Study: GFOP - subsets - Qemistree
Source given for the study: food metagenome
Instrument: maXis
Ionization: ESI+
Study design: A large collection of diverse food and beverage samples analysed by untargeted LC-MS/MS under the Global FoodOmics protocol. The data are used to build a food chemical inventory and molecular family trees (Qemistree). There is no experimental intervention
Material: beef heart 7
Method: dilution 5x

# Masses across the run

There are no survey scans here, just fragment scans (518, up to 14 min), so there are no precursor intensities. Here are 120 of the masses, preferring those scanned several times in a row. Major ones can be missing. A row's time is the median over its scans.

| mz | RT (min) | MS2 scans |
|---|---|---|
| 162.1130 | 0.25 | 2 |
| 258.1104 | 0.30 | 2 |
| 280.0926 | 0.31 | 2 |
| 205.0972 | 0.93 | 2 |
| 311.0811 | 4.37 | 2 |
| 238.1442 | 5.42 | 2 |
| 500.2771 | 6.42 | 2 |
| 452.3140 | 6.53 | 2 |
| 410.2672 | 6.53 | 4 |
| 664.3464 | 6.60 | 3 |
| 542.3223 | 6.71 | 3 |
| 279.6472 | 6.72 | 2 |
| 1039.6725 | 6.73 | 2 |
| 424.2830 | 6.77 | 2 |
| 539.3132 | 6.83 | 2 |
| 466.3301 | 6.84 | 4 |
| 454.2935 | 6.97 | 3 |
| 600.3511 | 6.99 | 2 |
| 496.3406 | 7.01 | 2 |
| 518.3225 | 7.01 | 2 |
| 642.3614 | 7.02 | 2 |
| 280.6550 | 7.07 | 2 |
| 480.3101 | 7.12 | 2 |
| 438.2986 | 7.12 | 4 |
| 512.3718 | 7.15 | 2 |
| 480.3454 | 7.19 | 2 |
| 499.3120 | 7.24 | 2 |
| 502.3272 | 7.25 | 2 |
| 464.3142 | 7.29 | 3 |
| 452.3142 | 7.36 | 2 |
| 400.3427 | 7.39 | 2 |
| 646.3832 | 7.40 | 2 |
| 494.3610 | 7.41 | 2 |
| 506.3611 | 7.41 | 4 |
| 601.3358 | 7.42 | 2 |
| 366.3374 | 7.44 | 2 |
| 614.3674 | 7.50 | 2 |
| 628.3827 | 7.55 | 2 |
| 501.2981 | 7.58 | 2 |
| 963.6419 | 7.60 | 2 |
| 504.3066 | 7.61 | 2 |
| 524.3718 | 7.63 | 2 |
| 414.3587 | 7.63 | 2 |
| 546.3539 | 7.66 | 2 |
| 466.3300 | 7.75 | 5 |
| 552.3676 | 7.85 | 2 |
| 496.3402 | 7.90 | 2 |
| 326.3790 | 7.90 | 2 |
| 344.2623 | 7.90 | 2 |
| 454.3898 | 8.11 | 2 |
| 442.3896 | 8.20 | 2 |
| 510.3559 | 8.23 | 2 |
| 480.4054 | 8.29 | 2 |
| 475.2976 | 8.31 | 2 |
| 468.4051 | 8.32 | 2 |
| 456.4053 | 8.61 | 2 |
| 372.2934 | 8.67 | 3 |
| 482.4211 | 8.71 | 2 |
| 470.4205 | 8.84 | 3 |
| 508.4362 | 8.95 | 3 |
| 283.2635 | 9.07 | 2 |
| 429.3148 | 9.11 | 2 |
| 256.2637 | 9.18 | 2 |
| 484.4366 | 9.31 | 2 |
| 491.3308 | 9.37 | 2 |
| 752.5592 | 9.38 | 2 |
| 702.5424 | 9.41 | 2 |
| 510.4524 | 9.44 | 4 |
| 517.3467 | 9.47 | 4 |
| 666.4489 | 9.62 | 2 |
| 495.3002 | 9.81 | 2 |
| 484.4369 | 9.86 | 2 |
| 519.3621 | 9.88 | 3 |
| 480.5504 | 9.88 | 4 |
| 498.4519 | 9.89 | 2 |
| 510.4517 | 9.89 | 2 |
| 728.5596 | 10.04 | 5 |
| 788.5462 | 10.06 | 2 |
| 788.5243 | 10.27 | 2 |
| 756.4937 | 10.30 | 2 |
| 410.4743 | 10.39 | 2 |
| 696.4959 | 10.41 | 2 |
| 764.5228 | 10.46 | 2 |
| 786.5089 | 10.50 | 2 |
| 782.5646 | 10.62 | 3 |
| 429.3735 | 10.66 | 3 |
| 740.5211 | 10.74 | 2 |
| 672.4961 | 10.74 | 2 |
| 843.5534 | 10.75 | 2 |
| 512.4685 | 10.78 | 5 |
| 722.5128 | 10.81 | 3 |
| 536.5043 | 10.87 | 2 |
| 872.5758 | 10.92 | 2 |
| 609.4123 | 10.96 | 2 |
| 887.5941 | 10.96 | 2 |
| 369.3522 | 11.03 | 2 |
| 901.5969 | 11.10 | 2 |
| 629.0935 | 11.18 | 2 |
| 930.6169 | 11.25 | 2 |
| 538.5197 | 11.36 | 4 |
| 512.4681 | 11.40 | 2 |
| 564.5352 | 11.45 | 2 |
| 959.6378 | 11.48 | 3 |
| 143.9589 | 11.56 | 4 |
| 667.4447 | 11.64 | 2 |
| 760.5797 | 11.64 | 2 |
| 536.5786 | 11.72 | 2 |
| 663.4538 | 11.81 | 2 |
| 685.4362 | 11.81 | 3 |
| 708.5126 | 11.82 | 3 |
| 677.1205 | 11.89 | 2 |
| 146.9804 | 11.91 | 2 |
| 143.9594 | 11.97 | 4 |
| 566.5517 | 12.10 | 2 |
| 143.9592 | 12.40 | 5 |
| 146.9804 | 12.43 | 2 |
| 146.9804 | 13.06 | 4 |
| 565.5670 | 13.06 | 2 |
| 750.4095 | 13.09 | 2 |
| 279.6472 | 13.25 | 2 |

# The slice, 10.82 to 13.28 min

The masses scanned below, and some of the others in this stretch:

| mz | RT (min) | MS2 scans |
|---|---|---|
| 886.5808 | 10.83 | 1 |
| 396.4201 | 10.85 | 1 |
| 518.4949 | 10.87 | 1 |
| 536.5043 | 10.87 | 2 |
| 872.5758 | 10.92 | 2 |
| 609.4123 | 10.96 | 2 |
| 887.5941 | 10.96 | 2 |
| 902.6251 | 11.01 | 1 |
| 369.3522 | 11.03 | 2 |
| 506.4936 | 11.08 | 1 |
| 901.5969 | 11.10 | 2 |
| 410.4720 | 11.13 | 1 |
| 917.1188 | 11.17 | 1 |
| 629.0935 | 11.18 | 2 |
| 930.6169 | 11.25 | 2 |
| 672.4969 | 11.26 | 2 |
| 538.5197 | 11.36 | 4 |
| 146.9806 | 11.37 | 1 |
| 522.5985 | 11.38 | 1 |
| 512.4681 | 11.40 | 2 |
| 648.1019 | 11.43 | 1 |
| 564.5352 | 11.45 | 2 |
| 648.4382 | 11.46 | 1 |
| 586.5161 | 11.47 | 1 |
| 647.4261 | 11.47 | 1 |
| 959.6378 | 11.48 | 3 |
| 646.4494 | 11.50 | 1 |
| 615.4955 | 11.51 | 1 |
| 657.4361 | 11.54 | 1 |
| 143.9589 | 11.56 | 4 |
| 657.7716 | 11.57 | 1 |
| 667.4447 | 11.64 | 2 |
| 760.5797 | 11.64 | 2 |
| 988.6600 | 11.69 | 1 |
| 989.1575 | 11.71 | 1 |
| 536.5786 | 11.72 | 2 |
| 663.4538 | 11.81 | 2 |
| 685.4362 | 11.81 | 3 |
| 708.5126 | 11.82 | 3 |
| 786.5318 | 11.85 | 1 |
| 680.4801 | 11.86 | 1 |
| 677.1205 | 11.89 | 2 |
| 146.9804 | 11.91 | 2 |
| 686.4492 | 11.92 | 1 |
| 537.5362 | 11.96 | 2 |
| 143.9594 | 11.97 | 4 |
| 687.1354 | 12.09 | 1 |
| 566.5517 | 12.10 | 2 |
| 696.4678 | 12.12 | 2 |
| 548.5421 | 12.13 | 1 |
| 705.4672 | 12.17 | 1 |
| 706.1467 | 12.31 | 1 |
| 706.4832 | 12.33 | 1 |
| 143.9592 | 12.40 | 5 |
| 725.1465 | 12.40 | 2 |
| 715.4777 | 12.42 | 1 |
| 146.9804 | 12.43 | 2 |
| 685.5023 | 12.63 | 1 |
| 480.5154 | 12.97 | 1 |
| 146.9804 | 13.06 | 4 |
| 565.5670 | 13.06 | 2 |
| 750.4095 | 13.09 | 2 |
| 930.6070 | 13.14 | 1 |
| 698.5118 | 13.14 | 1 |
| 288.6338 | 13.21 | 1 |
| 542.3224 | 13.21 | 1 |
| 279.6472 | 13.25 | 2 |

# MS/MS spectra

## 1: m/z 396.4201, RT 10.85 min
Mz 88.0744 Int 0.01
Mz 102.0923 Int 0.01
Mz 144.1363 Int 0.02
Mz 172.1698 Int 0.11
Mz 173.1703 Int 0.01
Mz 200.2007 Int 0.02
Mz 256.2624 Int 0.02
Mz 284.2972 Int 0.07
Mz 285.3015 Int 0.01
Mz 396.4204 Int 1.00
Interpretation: Composition C26H54NO+; not identified further. This scan alone may not settle the call.

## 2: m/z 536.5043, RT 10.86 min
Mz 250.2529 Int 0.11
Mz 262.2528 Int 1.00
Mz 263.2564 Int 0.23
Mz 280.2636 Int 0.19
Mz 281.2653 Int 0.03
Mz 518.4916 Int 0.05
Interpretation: Composition C34H66NO3+; not identified further.

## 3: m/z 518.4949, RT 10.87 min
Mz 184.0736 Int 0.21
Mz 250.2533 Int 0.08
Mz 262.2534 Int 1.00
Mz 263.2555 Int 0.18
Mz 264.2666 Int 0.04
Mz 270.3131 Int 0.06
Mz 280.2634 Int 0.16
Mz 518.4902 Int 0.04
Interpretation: C34H64NO2+; most likely C34H65NO3 as [M+H-H2O]+. No structure assigned. This scan alone may not settle the call.
Peak formulas, by exact mass:
518.4902 = precursor
262.2534 = C18H32N+
250.2533 = C17H32N+

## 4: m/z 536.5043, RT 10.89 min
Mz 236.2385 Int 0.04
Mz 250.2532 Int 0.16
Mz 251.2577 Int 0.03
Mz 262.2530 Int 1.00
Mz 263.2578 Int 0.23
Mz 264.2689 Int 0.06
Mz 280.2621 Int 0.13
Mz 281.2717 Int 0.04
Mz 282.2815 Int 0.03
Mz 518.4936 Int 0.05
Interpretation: Appears at about the same time as scan 3, and together they fit one molecule, C34H65NO3, as [M+H-H2O]+ there and [M+H]+ here. That would make the ion C34H66NO3+.

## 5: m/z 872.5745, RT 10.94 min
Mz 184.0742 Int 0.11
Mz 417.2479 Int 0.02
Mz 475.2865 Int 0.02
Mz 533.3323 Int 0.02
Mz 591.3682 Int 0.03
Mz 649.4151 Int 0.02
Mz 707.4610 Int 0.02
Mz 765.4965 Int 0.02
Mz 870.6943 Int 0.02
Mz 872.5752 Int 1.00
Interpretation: No confident formula. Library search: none.

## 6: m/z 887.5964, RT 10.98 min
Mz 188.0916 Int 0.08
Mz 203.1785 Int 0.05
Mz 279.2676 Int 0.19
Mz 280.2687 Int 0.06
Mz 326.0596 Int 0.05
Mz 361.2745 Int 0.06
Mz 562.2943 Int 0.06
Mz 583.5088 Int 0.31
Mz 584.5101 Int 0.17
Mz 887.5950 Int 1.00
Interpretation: No confident formula. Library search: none.

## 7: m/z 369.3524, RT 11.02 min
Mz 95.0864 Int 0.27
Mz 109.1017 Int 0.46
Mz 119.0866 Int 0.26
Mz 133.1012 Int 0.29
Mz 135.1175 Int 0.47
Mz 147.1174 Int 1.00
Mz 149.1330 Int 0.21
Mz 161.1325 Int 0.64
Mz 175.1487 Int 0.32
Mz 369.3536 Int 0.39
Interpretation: Tentatively Cholesterol, CC(C)CCCC(C)C1CCC2C3CC=C4CC(O)CCC4(C)C3CCC12C (C27H46O, [M+H-H2O]+). Class: Steroids and steroid derivatives.
Chance of each structure for C27H46O [M+H-H2O]+:
Cholesterol, CC(C)CCCC(C)C1CCC2C3CC=C4CC(O)CCC4(C)C3CCC12C: 0.60
something else: 0.40
Peak formulas, by exact mass:
369.3536 = precursor
175.1487 = C13H19+
161.1325 = C12H17+
149.1330 = C11H17+
147.1174 = C11H15+
135.1175 = C10H15+
133.1012 = C10H13+
119.0866 = C9H11+
109.1017 = C8H13+
95.0864 = C7H11+

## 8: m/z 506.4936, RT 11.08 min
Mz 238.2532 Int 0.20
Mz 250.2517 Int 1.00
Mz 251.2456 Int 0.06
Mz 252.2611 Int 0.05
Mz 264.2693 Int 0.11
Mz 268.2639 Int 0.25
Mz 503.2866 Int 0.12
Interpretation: Composition C33H64NO2+; not identified further. This scan alone may not settle the call.

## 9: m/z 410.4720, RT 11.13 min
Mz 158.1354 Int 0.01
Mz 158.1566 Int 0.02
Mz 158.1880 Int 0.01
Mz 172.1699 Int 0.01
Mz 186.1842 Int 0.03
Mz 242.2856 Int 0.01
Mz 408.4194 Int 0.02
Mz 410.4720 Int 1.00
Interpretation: Best ion formula, uncertain: C28H60N+. This scan alone may not settle the call.

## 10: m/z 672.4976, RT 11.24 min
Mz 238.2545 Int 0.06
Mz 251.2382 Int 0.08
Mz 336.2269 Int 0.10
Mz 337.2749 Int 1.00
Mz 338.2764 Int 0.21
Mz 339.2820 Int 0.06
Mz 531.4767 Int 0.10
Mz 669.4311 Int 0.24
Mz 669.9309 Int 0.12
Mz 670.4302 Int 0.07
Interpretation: Composition C37H71NO7P+; not identified further. Class: Glycerophospholipids.
Peak formulas, by exact mass:
337.2749 = C21H37O3+
251.2382 = C17H31O+
238.2545 = C16H32N+

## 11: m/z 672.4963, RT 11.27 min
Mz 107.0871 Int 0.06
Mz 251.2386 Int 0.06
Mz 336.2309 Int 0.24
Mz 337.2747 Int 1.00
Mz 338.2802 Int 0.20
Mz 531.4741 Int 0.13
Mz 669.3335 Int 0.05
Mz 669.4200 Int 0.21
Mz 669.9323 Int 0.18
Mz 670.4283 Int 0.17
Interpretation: C37H71NO7P+; most likely C37H70NO7P as [M+H]+. No structure assigned. Class: Glycerophospholipids.
Peak formulas, by exact mass:
337.2747 = C21H37O3+
336.2309 = C16H35NO4P+
251.2386 = C17H31O+

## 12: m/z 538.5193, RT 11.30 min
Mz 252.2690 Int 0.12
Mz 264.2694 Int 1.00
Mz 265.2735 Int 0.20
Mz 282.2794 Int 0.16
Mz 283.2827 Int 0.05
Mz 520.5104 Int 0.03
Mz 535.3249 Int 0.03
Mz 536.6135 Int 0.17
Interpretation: Cer 18:1;O2/16:0, C34H67NO3, [M+H]+; ceramide by its class-specific fragments.
Peak formulas, by exact mass:
282.2794 = C18H36NO+
264.2694 = C18H34N+
252.2690 = C17H34N+

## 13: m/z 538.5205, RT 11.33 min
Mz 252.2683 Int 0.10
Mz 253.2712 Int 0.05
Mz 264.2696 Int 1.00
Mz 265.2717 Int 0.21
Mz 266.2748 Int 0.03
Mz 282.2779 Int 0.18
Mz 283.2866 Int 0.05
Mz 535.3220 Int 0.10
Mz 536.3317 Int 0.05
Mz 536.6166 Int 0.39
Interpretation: C34H68NO3+; most likely C34H67NO3 as [M+H]+. No structure assigned. Class: Sphingolipids. This scan alone may not settle the call.
Peak formulas, by exact mass:
264.2696 = C18H34N+

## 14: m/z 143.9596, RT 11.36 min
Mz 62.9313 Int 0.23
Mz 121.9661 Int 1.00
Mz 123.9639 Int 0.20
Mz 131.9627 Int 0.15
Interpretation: Reads as inorganic or metal-containing ion.

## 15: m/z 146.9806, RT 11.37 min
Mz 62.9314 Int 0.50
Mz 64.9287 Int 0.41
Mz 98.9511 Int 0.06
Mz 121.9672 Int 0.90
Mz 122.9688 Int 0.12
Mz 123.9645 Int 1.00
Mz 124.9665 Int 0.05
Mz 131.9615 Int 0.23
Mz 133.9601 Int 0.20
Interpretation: Reads as inorganic or metal-containing ion.

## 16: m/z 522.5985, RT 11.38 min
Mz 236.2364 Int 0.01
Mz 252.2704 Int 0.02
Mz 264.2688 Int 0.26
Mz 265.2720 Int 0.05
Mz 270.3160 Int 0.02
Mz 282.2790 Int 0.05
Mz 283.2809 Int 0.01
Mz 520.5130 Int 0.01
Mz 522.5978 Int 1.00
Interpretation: Best ion formula, uncertain: C36H76N+.

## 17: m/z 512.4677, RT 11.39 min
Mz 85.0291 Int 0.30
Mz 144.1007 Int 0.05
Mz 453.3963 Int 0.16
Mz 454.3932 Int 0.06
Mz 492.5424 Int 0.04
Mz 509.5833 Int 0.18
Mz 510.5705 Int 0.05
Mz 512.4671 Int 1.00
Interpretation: Composition C31H62NO4+; not identified further. Class: Fatty Acyls.
Peak formulas, by exact mass:
512.4671 = precursor
453.3963 = C28H53O4+ (C3H9N lost)
85.0291 = C4H5O2+

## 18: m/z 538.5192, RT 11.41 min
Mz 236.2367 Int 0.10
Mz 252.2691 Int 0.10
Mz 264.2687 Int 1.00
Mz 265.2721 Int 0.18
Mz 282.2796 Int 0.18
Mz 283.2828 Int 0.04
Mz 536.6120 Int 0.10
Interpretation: The fragments point to ceramide: Cer 18:1;O2/16:0, C34H67NO3, [M+H]+.
Peak formulas, by exact mass:
282.2796 = C18H36NO+
252.2691 = C17H34N+

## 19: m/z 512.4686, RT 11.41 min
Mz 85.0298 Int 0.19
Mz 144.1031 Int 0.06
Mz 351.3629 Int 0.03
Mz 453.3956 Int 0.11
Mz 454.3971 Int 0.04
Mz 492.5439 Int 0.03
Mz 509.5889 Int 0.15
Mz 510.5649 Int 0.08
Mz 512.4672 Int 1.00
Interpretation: acylcarnitine; CAR 24:0; C31H61NO4; [M+H]+.
Peak formulas, by exact mass:
512.4672 = precursor
453.3956 = C28H53O4+ (C3H9N lost)
351.3629 = C24H47O+
144.1031 = C7H14NO2+

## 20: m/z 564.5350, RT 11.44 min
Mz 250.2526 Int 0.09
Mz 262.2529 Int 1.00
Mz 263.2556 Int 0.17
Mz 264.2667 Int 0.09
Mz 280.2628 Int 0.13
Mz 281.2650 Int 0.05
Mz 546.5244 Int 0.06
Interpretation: Composition C36H70NO3+; not identified further. This scan alone may not settle the call.

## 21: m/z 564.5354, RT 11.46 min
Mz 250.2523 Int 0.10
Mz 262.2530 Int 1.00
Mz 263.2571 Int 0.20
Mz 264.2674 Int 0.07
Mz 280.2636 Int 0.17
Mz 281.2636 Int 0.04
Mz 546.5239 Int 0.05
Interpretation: Composition C36H70NO3+; not identified further. This scan alone may not settle the call.

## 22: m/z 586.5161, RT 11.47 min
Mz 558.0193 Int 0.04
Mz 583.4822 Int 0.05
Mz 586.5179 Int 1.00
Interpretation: Composition C36H69NNaO3+; not identified further. This ion alone may not settle the call.

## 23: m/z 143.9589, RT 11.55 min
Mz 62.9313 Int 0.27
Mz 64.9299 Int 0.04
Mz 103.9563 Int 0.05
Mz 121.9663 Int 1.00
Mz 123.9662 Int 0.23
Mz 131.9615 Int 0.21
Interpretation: Reads as inorganic or metal-containing ion.

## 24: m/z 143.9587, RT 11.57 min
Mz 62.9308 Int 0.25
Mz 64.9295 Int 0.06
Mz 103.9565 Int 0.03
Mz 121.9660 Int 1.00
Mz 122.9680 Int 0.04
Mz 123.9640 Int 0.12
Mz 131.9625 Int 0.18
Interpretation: Reads as inorganic or metal-containing ion.

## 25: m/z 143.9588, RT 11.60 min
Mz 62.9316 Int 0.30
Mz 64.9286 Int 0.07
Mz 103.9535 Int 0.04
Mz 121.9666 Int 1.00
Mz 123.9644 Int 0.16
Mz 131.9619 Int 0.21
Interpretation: Reads as inorganic or metal-containing ion.

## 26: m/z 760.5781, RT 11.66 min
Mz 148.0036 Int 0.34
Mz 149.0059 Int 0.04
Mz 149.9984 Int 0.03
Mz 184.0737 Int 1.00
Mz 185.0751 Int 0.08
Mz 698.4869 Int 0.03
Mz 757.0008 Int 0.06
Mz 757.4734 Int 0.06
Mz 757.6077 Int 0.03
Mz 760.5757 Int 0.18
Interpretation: Tentatively the lipid PC 34:2 (C42H80NO8P, [M+H]+). What was isolated is the M+2 isotope of that ion.

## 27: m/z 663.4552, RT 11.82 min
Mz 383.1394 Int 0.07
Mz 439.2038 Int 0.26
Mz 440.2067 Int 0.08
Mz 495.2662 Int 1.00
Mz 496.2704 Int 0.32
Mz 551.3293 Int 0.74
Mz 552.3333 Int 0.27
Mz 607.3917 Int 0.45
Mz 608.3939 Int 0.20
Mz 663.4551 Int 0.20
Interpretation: [M+H]+, C42H63O4P, CC(C)(C)c1ccc(OP(=O)(Oc2ccc(C(C)(C)C)cc2C(C)(C)C)Oc2ccc(C(C)(C)C)cc2C(C)(C)C)c(C(C)(C)C)c1, Tris(2,4-di-tert-butylphenyl)phosphate [level 2].
Peak formulas, by exact mass:
663.4551 = precursor
607.3917 = C38H56O4P+ (C4H8 lost)
551.3293 = C34H48O4P+
439.2038 = C26H32O4P+

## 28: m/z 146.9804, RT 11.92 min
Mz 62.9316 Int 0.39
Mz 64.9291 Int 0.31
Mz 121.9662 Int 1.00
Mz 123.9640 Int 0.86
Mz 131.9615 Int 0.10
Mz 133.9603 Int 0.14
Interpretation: Reads as inorganic or metal-containing ion.

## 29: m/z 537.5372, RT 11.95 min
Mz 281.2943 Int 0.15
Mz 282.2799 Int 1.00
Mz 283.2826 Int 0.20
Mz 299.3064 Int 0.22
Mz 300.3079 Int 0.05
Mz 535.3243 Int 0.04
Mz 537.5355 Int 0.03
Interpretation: [M+H]+ of C34H68N2O2; a weak lead is N-[2-(hexadecanoylamino)ethyl]hexadecanamide, CCCCCCCCCCCCCCCC(=O)NCCNC(=O)CCCCCCCCCCCCCCC or something close to it.
Peak formulas, by exact mass:
537.5355 = precursor
299.3064 = C18H39N2O+
282.2799 = C18H36NO+

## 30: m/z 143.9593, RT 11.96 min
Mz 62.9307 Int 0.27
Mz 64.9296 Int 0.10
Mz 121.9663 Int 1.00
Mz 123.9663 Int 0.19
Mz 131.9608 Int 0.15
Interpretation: Reads as inorganic or metal-containing ion.

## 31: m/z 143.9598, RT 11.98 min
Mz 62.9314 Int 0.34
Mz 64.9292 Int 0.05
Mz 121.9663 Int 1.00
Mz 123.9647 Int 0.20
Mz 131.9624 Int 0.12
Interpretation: Reads as inorganic or metal-containing ion.

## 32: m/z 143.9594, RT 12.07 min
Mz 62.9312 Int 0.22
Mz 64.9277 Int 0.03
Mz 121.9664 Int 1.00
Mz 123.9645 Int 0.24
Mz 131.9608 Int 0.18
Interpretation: Reads as inorganic or metal-containing ion.

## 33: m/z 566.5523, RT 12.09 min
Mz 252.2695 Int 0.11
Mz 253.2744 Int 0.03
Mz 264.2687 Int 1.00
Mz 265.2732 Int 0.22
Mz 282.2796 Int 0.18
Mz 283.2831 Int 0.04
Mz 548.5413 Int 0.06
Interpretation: ceramide; Cer 18:1;O2/18:0; C36H71NO3; [M+H]+.
Peak formulas, by exact mass:
548.5413 = C36H70NO2+ (H2O lost)
282.2796 = C18H36NO+
252.2695 = C17H34N+

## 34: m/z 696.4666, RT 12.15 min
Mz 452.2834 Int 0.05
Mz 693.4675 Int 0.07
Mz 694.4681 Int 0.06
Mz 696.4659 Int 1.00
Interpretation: Best ion formula, uncertain: C37H69NaO8P+. What was isolated is the M+1 isotope of that ion.

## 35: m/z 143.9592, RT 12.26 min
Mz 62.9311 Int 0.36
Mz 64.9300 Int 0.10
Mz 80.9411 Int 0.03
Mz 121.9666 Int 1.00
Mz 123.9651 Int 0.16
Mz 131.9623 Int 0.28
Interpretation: Reads as inorganic or metal-containing ion.

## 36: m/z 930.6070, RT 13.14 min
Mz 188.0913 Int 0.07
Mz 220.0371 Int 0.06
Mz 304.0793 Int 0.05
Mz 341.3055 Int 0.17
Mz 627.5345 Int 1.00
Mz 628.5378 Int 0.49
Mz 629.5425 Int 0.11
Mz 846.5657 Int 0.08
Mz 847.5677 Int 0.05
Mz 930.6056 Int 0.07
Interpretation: Composition C49H89NO13P+; not identified further.

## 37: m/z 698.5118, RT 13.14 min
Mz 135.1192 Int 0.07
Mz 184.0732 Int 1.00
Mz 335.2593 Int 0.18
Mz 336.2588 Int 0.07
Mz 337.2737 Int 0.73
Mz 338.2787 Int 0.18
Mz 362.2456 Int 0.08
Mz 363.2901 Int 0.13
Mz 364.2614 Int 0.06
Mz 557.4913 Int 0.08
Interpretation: Composition C39H73NO7P+; not identified further. Class: Glycerophospholipids.
Peak formulas, by exact mass:
363.2901 = C23H39O3+
335.2593 = C21H35O3+

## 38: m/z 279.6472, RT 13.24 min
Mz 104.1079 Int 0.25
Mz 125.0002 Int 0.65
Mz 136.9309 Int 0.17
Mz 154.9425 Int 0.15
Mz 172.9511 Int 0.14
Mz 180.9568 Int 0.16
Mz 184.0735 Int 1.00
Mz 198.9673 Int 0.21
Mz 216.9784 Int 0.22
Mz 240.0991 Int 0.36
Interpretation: No confident formula. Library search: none.

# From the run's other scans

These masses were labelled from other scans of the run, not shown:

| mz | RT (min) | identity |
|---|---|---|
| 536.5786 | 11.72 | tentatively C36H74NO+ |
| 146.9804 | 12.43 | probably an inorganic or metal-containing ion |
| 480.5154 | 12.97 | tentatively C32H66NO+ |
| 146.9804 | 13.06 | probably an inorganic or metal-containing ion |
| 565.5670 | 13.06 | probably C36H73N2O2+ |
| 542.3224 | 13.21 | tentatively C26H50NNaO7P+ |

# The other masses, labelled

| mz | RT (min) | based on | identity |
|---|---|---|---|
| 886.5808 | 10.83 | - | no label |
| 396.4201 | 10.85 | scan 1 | probably C26H54NO+ |
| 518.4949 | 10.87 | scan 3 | probably C34H65NO3 [M+H-H2O]+ |
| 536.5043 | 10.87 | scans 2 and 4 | probably C34H66NO3+ |
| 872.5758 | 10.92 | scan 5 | no label |
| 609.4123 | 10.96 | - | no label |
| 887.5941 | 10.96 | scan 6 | no label |
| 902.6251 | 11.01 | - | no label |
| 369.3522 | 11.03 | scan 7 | tentatively Cholesterol, C27H46O [M+H-H2O]+ |
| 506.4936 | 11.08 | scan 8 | probably C33H64NO2+ |
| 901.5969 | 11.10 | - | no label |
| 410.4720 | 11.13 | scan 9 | tentatively C28H60N+ |
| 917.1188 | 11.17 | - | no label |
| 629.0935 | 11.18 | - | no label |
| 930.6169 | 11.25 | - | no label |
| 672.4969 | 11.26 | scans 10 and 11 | probably C37H70NO7P [M+H]+ |
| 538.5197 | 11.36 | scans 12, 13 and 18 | Cer 18:1;O2/16:0, C34H67NO3 [M+H]+ |
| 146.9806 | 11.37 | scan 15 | probably an inorganic or metal-containing ion |
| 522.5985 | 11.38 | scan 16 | tentatively C36H76N+ |
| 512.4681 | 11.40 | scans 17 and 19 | CAR 24:0, C31H61NO4 [M+H]+ |
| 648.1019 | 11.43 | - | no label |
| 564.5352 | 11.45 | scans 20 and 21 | probably C36H70NO3+ |
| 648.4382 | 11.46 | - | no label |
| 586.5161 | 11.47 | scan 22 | probably C36H69NNaO3+ |
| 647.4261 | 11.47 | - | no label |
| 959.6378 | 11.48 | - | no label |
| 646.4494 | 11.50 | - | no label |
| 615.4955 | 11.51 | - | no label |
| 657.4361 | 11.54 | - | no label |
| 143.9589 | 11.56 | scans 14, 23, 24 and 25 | probably an inorganic or metal-containing ion |
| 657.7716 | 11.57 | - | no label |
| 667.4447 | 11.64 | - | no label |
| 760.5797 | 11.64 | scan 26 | perhaps an isotope peak of C42H81NO8P+ |
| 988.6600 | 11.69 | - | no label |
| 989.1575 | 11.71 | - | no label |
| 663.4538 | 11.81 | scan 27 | putatively Tris(2,4-di-tert-butylphenyl)phosphate, C42H63O4P [M+H]+, usually a lab contaminant |
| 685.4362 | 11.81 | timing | probably [M+Na]+ of the molecule that gives 663.4538 (putatively Tris(2,4-di-tert-butylphenyl)phosphate), usually a lab contaminant |
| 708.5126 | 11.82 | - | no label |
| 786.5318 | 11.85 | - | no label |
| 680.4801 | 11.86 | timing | probably [M+NH4]+ of the molecule that gives 663.4538 (putatively Tris(2,4-di-tert-butylphenyl)phosphate), usually a lab contaminant |
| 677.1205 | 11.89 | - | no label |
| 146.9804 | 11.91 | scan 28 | probably an inorganic or metal-containing ion |
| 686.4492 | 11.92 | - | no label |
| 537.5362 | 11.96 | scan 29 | tentatively N-[2-(hexadecanoylamino)ethyl]hexadecanamide or an isomer, C34H68N2O2 [M+H]+, usually a lab contaminant |
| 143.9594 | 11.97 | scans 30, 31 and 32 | probably an inorganic or metal-containing ion |
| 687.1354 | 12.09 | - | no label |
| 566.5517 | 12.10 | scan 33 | Cer 18:1;O2/18:0, C36H71NO3 [M+H]+ |
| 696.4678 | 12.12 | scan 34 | perhaps an isotope peak of C37H69NaO8P+ |
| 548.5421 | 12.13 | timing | probably [M+H-H2O]+ of the molecule that gives 566.5517 (Cer 18:1;O2/18:0) |
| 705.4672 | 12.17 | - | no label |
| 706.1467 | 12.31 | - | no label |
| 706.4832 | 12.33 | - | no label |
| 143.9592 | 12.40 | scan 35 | probably an inorganic or metal-containing ion |
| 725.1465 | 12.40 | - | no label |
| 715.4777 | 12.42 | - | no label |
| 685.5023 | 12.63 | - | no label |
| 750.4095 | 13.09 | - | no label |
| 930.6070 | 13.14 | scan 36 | probably C49H89NO13P+ |
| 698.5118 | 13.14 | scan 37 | C39H73NO7P+ |
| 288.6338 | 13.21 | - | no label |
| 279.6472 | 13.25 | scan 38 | no label |

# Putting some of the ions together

- At 11.81 min, 3 masses probably come from one molecule, putatively Tris(2,4-di-tert-butylphenyl)phosphate (C42H63O4P), usually a lab contaminant: 663.4538 [M+H]+, 685.4362 [M+Na]+ and 680.4801 [M+NH4]+.
- At 12.10 min, 2 masses probably come from one molecule, Cer 18:1;O2/18:0 (C36H71NO3): 566.5517 [M+H]+ and 548.5421 [M+H-H2O]+.